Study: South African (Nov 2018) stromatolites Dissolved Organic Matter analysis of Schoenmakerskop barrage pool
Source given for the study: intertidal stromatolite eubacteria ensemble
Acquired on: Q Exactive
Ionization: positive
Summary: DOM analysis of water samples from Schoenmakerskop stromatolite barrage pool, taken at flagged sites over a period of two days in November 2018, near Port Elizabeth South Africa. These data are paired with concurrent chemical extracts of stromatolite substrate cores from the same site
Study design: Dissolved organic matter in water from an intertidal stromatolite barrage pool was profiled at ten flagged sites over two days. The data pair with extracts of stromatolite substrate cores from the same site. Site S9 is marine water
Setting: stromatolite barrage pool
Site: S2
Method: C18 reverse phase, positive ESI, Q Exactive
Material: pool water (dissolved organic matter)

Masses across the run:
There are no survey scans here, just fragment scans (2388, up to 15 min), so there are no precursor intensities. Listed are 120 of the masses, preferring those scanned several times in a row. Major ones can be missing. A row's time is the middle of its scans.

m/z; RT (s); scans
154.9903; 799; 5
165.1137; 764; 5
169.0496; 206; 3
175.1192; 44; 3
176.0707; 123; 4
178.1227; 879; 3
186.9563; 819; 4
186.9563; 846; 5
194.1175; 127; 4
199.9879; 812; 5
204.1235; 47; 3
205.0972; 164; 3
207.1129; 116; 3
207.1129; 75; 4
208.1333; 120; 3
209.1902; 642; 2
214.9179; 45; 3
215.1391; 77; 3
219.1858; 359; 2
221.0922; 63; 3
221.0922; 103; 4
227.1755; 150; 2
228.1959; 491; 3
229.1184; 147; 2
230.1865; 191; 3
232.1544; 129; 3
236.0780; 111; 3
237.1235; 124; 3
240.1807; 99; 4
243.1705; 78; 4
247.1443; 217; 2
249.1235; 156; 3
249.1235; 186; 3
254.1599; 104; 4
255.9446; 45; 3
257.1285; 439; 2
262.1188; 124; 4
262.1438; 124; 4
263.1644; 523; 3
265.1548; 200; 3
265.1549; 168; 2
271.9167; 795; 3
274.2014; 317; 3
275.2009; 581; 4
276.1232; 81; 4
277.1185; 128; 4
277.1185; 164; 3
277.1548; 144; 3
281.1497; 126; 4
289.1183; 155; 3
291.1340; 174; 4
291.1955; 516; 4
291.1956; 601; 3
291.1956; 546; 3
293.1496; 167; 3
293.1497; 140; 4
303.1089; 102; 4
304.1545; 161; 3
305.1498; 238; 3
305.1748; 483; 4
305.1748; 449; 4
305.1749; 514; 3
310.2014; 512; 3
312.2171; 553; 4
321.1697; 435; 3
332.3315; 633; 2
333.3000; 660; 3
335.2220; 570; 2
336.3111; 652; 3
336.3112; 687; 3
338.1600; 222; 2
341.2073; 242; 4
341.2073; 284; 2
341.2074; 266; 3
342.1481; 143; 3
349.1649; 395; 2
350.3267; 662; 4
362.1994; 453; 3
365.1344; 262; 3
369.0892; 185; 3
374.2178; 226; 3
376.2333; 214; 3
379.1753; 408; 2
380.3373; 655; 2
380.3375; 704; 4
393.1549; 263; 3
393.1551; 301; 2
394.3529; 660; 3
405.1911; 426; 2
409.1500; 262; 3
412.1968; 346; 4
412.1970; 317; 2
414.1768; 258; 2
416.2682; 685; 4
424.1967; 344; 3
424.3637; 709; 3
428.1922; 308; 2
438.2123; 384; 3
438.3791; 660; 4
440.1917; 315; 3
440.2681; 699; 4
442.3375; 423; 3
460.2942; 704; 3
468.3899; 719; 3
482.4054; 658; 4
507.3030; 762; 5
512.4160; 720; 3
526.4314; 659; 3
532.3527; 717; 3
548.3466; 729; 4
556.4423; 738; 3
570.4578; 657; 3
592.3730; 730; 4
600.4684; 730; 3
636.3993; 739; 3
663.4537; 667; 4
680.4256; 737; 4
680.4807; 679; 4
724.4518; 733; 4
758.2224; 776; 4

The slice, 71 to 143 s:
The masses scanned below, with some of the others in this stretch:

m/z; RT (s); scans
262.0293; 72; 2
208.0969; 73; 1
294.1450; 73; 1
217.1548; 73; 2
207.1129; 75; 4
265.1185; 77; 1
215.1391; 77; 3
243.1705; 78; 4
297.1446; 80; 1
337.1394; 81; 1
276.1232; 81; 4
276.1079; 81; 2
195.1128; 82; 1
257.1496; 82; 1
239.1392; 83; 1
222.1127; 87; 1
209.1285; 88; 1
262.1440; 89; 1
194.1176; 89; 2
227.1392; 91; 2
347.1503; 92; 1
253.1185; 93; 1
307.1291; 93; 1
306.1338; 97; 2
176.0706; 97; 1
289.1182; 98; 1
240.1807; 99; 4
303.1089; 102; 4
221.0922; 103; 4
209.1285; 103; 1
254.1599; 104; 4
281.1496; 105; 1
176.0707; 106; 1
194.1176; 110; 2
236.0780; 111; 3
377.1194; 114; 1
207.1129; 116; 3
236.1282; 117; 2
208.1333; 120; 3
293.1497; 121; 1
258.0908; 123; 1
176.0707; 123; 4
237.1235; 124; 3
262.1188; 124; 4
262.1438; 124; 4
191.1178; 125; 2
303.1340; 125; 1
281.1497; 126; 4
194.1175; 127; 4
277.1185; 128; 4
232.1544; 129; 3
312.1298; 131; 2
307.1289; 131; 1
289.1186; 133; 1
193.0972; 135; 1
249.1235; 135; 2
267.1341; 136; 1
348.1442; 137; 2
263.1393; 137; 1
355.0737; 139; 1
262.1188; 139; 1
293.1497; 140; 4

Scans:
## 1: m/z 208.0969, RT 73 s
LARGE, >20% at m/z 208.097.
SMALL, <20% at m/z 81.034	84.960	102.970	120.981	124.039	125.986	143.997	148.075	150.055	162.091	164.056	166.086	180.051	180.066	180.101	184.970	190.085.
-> The ion is C11H14NO3+.

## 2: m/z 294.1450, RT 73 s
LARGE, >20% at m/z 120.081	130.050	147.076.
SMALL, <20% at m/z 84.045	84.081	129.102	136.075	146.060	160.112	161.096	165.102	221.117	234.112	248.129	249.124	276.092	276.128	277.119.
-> Tentative: Phe-Gln (C14H19N3O4, [M+H]+), NC(=O)CCC(NC(=O)C(N)Cc1ccccc1)C(=O)O, or a close isomer. Compound class: Organic acids and derivatives / Carboxylic acids and derivatives.
Annotated peaks:
277.119 C14H17N2O4+ loss of NH3
249.124 C13H17N2O3+ loss of CH3NO
165.102 C9H13N2O+
147.076 C5H11N2O3+
130.050 C5H8NO3+
129.102 C6H13N2O+
120.081 C8H10N+
84.081 C5H10N+
84.045 C4H6NO+

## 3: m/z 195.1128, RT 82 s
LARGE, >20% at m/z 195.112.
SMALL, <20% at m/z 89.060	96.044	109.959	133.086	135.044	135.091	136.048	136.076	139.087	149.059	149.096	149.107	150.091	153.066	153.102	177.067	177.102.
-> C10H15N2O2+; most likely C10H14N2O2 as [M+H]+. No structure assigned.
Annotated peaks:
195.112 C10H15N2O2+ (precursor)
177.102 C10H13N2O+ loss of H2O
153.102 C8H13N2O+ loss of C2H2O
153.066 C7H9N2O2+ loss of C3H6
150.091 C9H12NO+ loss of CH3NO
149.107 C9H13N2+ loss of CH2O2
149.059 C9H9O2+ loss of CH6N2
139.087 C7H11N2O+ loss of C3H4O
136.076 C8H10NO+ loss of C2H5NO
135.091 C8H11N2+ loss of C2H4O2
135.044 C8H7O2+ loss of C2H8N2
96.044 C5H6NO+ loss of C5H9NO

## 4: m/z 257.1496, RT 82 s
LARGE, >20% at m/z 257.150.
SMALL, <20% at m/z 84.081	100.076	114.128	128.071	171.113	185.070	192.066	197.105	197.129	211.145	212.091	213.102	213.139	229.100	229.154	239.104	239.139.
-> The ion is C12H21N2O4+.
Annotated peaks:
257.150 C12H21N2O4+ (precursor)
239.139 C12H19N2O3+ loss of H2O
229.154 C11H21N2O3+ loss of CO
212.091 C10H14NO4+ loss of C2H7N
211.145 C11H19N2O2+ loss of CH2O2
197.129 C10H17N2O2+ loss of C2H4O2
197.105 C10H15NO3+•
171.113 C8H15N2O2+ loss of C4H6O2
128.071 C6H10NO2+
114.128 C7H16N+
100.076 C5H10NO+
84.081 C5H10N+

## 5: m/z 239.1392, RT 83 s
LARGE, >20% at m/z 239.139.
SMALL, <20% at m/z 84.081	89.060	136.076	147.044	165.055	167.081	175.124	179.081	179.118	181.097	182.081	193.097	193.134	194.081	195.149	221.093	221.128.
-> The ion is C12H19N2O3+.
Annotated peaks:
239.139 C12H19N2O3+ (precursor)
221.128 C12H17N2O2+ loss of H2O
195.149 C11H19N2O+ loss of CO2
194.081 C10H12NO3+ loss of C2H7N
193.134 C11H17N2O+ loss of CH2O2
193.097 C10H13N2O2+ loss of C2H6O
182.081 C9H12NO3+ loss of C3H7N
181.097 C9H13N2O2+ loss of C3H6O
179.118 C10H15N2O+ loss of C2H4O2
179.081 C9H11N2O2+ loss of C3H8O
175.124 C11H15N2+ loss of CH2O2 + H2O
167.081 C8H11N2O2+ loss of C4H8O
165.055 C9H9O3+ loss of C3H10N2
147.044 C9H7O2+
136.076 C8H10NO+
84.081 C5H10N+

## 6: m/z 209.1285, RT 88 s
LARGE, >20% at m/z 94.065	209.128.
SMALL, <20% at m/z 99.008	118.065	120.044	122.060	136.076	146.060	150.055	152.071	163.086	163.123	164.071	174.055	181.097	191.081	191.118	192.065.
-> The ion is C11H17N2O2+.
Annotated peaks:
209.128 C11H17N2O2+ (precursor)
191.118 C11H15N2O+ loss of H2O
181.097 C9H13N2O2+ loss of C2H4
164.071 C9H10NO2+ loss of C2H7N
163.123 C10H15N2+ loss of CH2O2
163.086 C9H11N2O+ loss of C2H6O
152.071 C8H10NO2+ loss of C3H7N
150.055 C8H8NO2+ loss of C3H9N
146.060 C9H8NO+
136.076 C8H10NO+ loss of C3H7NO
122.060 C7H8NO+ loss of C4H9NO
120.044 C7H6NO+ loss of C4H11NO
118.065 C8H8N+ loss of C3H9NO2
94.065 C6H8N+

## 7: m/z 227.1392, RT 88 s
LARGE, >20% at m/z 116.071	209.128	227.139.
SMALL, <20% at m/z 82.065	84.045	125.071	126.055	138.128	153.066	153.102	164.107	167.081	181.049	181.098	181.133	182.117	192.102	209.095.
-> C11H19N2O3+; most likely C11H18N2O3 as [M+H]+. No structure assigned.
Annotated peaks:
227.139 C11H19N2O3+ (precursor)
209.128 C11H17N2O2+ loss of H2O
192.102 C11H14NO2+ loss of H2O + NH3
182.117 C10H16NO2+ loss of CH3NO
181.133 C10H17N2O+ loss of CH2O2
181.098 C9H13N2O2+ loss of C2H6O
167.081 C8H11N2O2+ loss of C3H8O
164.107 C10H14NO+ loss of CH5NO2
153.102 C8H13N2O+ loss of C3H6O2
153.066 C7H9N2O2+ loss of C4H10O
138.128 C9H16N+ loss of C2H3NO3
126.055 C6H8NO2+
125.071 C6H9N2O+
116.071 C5H10NO2+
84.045 C4H6NO+
82.065 C5H8N+

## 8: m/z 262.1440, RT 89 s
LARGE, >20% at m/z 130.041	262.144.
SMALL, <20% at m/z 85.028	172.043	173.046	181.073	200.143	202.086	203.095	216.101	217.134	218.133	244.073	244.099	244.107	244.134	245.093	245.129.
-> The ion is C15H20NO3+.
Annotated peaks:
262.144 C15H20NO3+ (precursor)
244.134 C15H18NO2+ loss of H2O
216.101 C13H14NO2+ loss of C2H6O
173.046 C10H7NO2+•
130.041 C9H6O+•
85.028 C4H5O2+

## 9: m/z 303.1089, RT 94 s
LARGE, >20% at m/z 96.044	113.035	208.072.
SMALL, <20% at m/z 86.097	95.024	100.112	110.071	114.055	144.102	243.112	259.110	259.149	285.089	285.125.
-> C14H15N4O4+ fits the precursor's mass; [M+H]+ of C14H14N4O4. Structure not assigned.
Annotated peaks:
208.072 C9H10N3O3+ loss of C5H5NO
113.035 C4H5N2O2+
96.044 C5H6NO+

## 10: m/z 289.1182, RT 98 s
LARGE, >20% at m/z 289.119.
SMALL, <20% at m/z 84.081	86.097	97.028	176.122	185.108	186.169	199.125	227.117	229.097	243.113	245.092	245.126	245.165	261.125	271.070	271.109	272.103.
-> C15H17N2O4+; most likely C15H16N2O4 as [M+H]+. No structure assigned.

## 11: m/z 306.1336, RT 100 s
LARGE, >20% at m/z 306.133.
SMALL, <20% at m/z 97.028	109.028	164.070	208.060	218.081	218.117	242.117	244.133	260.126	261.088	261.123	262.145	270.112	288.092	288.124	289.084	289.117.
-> C16H20NO5+; most likely C16H19NO5 as [M+H]+. No structure assigned.
Candidates for C16H19NO5 [M+H]+, with the chance of each:
CCCCC1(O)CC(=O)OCc2c1cc1n(c2=O)CCC1=O: 0.18
none of these: 0.82
Annotated peaks:
306.133 C16H20NO5+ (precursor)
270.112 C16H16NO3+ loss of 2 H2O
244.133 C15H18NO2+ loss of CH2O3
242.117 C15H16NO2+ loss of CH2O2 + H2O
218.117 C13H16NO2+ loss of C3H4O3
218.081 C12H12NO3+ loss of C4H8O2
208.060 C10H10NO4+ loss of C6H10O
164.070 C9H10NO2+
109.028 C6H5O2+
97.028 C5H5O2+

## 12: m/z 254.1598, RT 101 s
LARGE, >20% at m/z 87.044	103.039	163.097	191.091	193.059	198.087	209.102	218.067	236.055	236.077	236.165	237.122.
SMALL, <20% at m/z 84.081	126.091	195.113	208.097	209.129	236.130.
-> C10H24NO6+; most likely C10H20O6 as [M+NH4]+. No structure assigned. This scan alone may not settle the call.
Annotated peaks:
209.102 C8H17O6+ loss of C2H7N
191.091 C8H15O5+
163.097 C7H15O4+ loss of C3H9NO2
103.039 C4H7O3+
87.044 C4H7O2+

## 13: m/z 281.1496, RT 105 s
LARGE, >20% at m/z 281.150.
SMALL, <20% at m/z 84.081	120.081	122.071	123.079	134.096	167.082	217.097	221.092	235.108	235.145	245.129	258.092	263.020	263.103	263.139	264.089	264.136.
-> C14H21N2O4+; most likely C14H20N2O4 as [M+H]+. No structure assigned. Class: Carboxylic acids and derivatives.
Candidates for C14H20N2O4 [M+H]+, with the chance of each:
CNC(Cc1ccccc1)C(=O)NC(C(=O)O)C(C)O: 0.13
2-[[4-(dimethylamino)phenyl]methylamino]pentanedioic acid, CN(C)c1ccc(CNC(CCC(=O)O)C(=O)O)cc1: 0.06
none of these: 0.81
Annotated peaks:
281.150 C14H21N2O4+ (precursor)
263.139 C14H19N2O3+ loss of H2O
245.129 C14H17N2O2+ loss of 2 H2O
235.108 C12H15N2O3+ loss of C2H6O
221.092 C11H13N2O3+ loss of C3H8O
217.097 C12H13N2O2+
167.082 C8H11N2O2+
134.096 C9H12N+
120.081 C8H10N+
84.081 C5H10N+

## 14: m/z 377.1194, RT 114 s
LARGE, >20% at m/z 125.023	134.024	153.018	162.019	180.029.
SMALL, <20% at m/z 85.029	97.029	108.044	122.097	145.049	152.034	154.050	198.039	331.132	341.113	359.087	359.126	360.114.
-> C14H21N2O10+; most likely C14H17NO10 as [M+NH4]+. No structure assigned.
Candidates for C14H17NO10 [M+NH4]+, with the chance of each:
Triglochinin, N#CC(OC1OC(CO)C(O)C(O)C1O)=C(C=CC(=O)O)CC(=O)O: 0.10
N#CC(=CC=C(CC(=O)O)C(=O)O)OC1OC(CO)C(O)C(O)C1O: 0.05
none of these: 0.85
Annotated peaks:
198.039 C8H8NO5+
180.029 C8H6NO4+
153.018 C7H5O4+
152.034 C7H6NO3+
145.049 C6H9O4+
134.024 C7H4NO2+
125.023 C6H5O3+
108.044 C6H6NO+
97.029 C5H5O2+
85.029 C4H5O2+

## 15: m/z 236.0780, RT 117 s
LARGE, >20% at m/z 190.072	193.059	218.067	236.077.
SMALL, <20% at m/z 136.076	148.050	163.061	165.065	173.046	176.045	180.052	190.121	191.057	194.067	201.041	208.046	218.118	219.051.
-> The ion is C9H10N5O3+. Class: Pteridines and derivatives.
Annotated peaks:
236.077 C9H10N5O3+ (precursor)
218.067 C9H8N5O2+ loss of H2O
208.046 C7H6N5O3+ loss of C2H4
201.041 C9H5N4O2+ loss of H2O + NH3
194.067 C7H8N5O2+ loss of C2H2O
193.059 C7H7N5O2+•
191.057 C8H7N4O2+ loss of CH3NO
190.072 C8H8N5O+ loss of CH2O2
180.052 C6H6N5O2+ loss of C3H4O
176.045 C8H6N3O2+ loss of CH4N2O
163.061 C7H7N4O+ loss of C2H3NO2

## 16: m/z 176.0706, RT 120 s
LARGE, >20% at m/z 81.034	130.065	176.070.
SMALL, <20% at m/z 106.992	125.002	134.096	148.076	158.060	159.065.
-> Tentatively O=Cc1cccn1Cc1ccco1 (C10H9NO2, [M+H]+).
Candidates for C10H9NO2 [M+H]+, with the chance of each:
O=Cc1cccn1Cc1ccco1: 0.64
none of these: 0.36
Annotated peaks:
176.070 C10H10NO2+ (precursor)
158.060 C10H8NO+ loss of H2O
130.065 C9H8N+ loss of CH2O2
81.034 C5H5O+ loss of C5H5NO

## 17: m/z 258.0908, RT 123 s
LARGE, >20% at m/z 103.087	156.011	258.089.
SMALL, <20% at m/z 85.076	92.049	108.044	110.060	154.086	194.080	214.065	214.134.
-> C10H16N3O3S+; most likely C10H15N3O3S as [M+H]+. No structure assigned. Class: Benzene and substituted derivatives.
Annotated peaks:
258.089 C10H16N3O3S+ (precursor)
214.065 C8H12N3O2S+ loss of C2H4O
156.011 C6H6NO2S+
108.044 C6H6NO+
103.087 C4H11N2O+
92.049 C6H6N+
85.076 C4H9N2+

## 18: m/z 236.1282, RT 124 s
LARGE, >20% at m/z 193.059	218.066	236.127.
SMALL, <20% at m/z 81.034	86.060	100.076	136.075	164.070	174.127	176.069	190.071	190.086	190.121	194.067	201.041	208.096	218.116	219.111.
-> Best ion formula, uncertain: C13H18NO3+. This scan alone may not settle the call.

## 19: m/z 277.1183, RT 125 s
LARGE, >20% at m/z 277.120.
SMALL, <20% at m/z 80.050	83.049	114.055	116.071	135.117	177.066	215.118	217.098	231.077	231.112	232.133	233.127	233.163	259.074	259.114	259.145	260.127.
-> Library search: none. No formula scored well. Mass differences fit CH2O2 to 231.112, C2H4O2 to 217.098. Fragments with one fitting formula: 135.117 C10H15+, 116.071 C5H10NO2+, 114.055 C5H8NO2+, 83.049 C5H7O+, 80.050 C5H6N+.

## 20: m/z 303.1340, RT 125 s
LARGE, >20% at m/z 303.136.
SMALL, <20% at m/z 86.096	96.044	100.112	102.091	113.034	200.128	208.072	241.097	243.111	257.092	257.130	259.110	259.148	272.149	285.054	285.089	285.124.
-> C16H19N2O4+; most likely C16H18N2O4 as [M+H]+. No structure assigned. This scan alone may not settle the call.
Annotated peaks:
303.136 C16H19N2O4+ (precursor)
257.092 C14H13N2O3+ loss of C2H6O
241.097 C14H13N2O2+ loss of C2H6O2
113.034 C4H5N2O2+
102.091 C5H12NO+
100.112 C6H14N+
96.044 C5H6NO+
86.096 C5H12N+

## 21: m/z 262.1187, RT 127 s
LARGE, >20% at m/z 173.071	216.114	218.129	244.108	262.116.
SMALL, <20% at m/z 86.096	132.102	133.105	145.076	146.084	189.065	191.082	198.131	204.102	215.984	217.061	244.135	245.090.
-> C13H16N3O3+; most likely C13H15N3O3 as [M+H]+. No structure assigned.
Annotated peaks:
262.116 C13H16N3O3+ (precursor)
244.108 C13H14N3O2+ loss of H2O
218.129 C12H16N3O+ loss of CO2
217.061 C11H9N2O3+ loss of C2H7N
216.114 C12H14N3O+ loss of CH2O2
204.102 C12H14NO2+ loss of CH2N2O
191.082 C10H11N2O2+ loss of C3H5NO
189.065 C10H9N2O2+ loss of C3H7NO
173.071 C10H9N2O+ loss of C3H7NO2
146.084 C9H10N2+•
145.076 C9H9N2+
86.096 C5H12N+

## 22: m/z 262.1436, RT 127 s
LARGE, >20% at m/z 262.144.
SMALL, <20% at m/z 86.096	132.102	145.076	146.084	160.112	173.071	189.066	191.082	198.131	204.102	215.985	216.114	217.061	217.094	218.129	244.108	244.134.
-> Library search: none. No formula scored well. Fragments with one fitting formula: 160.112 C11H14N+, 86.096 C5H12N+.

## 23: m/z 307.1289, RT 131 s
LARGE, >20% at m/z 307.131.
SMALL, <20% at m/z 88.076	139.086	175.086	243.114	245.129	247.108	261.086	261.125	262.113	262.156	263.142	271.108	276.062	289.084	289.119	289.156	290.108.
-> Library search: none. Tentative formulas, best first: C15H19N2O5+, score 0.72. If right, neutral C15H18N2O5, [M+H]+. Assuming C15H19N2O5+: assigned product ions: 289.119 C15H17N2O4+, 271.108 C15H15N2O3+, 261.086 C13H13N2O4+, 247.108 C13H15N2O3+, 245.129 C14H17N2O2+, 175.086 C10H11N2O+, 139.086 C7H11N2O+, 88.076 C4H10NO+. Mass differences fit H2O to 289.119, 2 H2O to 271.108, C2H4O2 to 247.108, CH2O2 + H2O to 243.114.

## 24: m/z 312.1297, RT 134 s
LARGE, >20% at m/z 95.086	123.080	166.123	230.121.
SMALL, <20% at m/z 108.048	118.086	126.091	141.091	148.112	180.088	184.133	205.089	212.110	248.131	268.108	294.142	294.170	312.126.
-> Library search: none. Tentative formulas, best first: C12H26NO4S2+, score 0.11. Fragments with one fitting formula: 95.086 C7H11+.

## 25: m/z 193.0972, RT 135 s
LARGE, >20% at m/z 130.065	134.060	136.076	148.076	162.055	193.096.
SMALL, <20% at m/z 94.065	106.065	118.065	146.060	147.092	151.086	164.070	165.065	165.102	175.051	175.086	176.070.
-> C10H13N2O2+; most likely C10H12N2O2 as [M+H]+. No structure assigned.
Annotated peaks:
193.096 C10H13N2O2+ (precursor)
176.070 C10H10NO2+ loss of NH3
175.086 C10H11N2O+ loss of H2O
165.065 C8H9N2O2+ loss of C2H4
164.070 C9H10NO2+ loss of CH3N
162.055 C9H8NO2+ loss of CH5N
148.076 C9H10NO+ loss of CH3NO
136.076 C8H10NO+ loss of C2H3NO
134.060 C8H8NO+ loss of C2H5NO
130.065 C9H8N+ loss of CH5NO2
118.065 C8H8N+ loss of C2H5NO2
106.065 C7H8N+ loss of C3H5NO2

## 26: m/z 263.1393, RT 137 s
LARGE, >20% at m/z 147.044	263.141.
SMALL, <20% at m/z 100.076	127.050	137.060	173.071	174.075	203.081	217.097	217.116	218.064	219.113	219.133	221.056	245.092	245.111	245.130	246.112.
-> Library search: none. No formula scored well. Mass differences fit NH3 to 246.112, C2H6O to 217.097. Fragments with one fitting formula: 137.060 C8H9O2+, 127.050 C5H7N2O2+, 100.076 C5H10NO+.

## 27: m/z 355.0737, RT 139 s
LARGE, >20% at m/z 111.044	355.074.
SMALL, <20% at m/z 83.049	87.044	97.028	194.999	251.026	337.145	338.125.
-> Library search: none. Tentative formulas, best first: C19H16O5P+, score 0.29. Fragments with one fitting formula: 111.044 C6H7O2+, 97.028 C5H5O2+.

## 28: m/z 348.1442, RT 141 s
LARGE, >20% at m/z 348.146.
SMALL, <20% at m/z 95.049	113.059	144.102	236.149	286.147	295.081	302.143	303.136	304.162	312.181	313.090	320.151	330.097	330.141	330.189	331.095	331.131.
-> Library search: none. No formula scored well. Fragments with one fitting formula: 144.102 C7H14NO2+, 113.059 C6H9O2+, 95.049 C6H7O+.

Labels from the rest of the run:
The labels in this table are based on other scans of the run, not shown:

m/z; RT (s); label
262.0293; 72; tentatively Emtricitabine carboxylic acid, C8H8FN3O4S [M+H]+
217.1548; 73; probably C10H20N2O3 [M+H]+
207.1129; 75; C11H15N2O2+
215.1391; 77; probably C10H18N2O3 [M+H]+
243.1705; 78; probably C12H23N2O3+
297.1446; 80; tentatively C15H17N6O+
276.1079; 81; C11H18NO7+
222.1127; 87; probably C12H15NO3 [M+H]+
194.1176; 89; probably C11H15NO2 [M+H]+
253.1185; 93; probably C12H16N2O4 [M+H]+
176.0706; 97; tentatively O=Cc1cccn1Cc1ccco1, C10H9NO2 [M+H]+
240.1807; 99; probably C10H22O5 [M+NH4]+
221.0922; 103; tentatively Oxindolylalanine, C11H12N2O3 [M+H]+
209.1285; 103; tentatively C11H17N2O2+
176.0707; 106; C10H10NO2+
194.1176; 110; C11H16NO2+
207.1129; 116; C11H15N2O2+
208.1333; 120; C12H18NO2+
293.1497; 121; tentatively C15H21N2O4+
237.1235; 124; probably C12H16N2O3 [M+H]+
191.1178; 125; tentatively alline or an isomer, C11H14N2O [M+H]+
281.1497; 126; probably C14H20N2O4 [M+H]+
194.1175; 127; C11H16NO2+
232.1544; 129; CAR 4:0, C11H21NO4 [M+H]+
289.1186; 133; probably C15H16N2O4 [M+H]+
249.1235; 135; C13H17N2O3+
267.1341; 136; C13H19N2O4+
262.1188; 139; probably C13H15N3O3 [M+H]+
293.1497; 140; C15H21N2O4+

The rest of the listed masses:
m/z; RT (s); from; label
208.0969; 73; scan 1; probably C11H14NO3+
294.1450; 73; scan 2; tentatively Phe-Gln or an isomer, C14H19N3O4 [M+H]+
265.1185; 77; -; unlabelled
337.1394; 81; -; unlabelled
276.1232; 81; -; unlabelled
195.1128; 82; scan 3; probably C10H14N2O2 [M+H]+
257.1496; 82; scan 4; C12H21N2O4+
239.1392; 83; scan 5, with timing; probably [M+NH4]+ of the molecule that gives 222.1127 (C12H15NO3)
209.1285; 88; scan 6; C11H17N2O2+
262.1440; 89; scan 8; C15H20NO3+
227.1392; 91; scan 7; probably C11H18N2O3 [M+H]+
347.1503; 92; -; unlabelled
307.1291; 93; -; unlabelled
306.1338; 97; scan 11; probably C16H19NO5 [M+H]+
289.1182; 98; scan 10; probably C15H16N2O4 [M+H]+
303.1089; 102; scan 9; probably C14H14N4O4 [M+H]+
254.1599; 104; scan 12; probably C10H20O6 [M+NH4]+
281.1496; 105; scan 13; probably C14H20N2O4 [M+H]+
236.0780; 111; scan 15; C9H10N5O3+
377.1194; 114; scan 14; probably C14H17NO10 [M+NH4]+
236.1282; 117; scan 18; tentatively C13H18NO3+
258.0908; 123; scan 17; probably C10H15N3O3S [M+H]+
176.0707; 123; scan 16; tentatively O=Cc1cccn1Cc1ccco1, C10H9NO2 [M+H]+
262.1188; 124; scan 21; probably C13H15N3O3 [M+H]+
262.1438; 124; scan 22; unlabelled
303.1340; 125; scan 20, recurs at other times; probably C16H18N2O4 [M+H]+ (perhaps background, or a peak's tail)
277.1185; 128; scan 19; unlabelled
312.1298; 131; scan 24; unlabelled
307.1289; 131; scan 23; unlabelled
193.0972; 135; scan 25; probably C10H12N2O2 [M+H]+
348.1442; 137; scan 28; unlabelled
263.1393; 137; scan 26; unlabelled
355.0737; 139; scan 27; unlabelled

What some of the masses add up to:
- At 87 s, 2 masses probably come from one molecule, C12H15NO3: 222.1127 [M+H]+ and 239.1392 [M+NH4]+.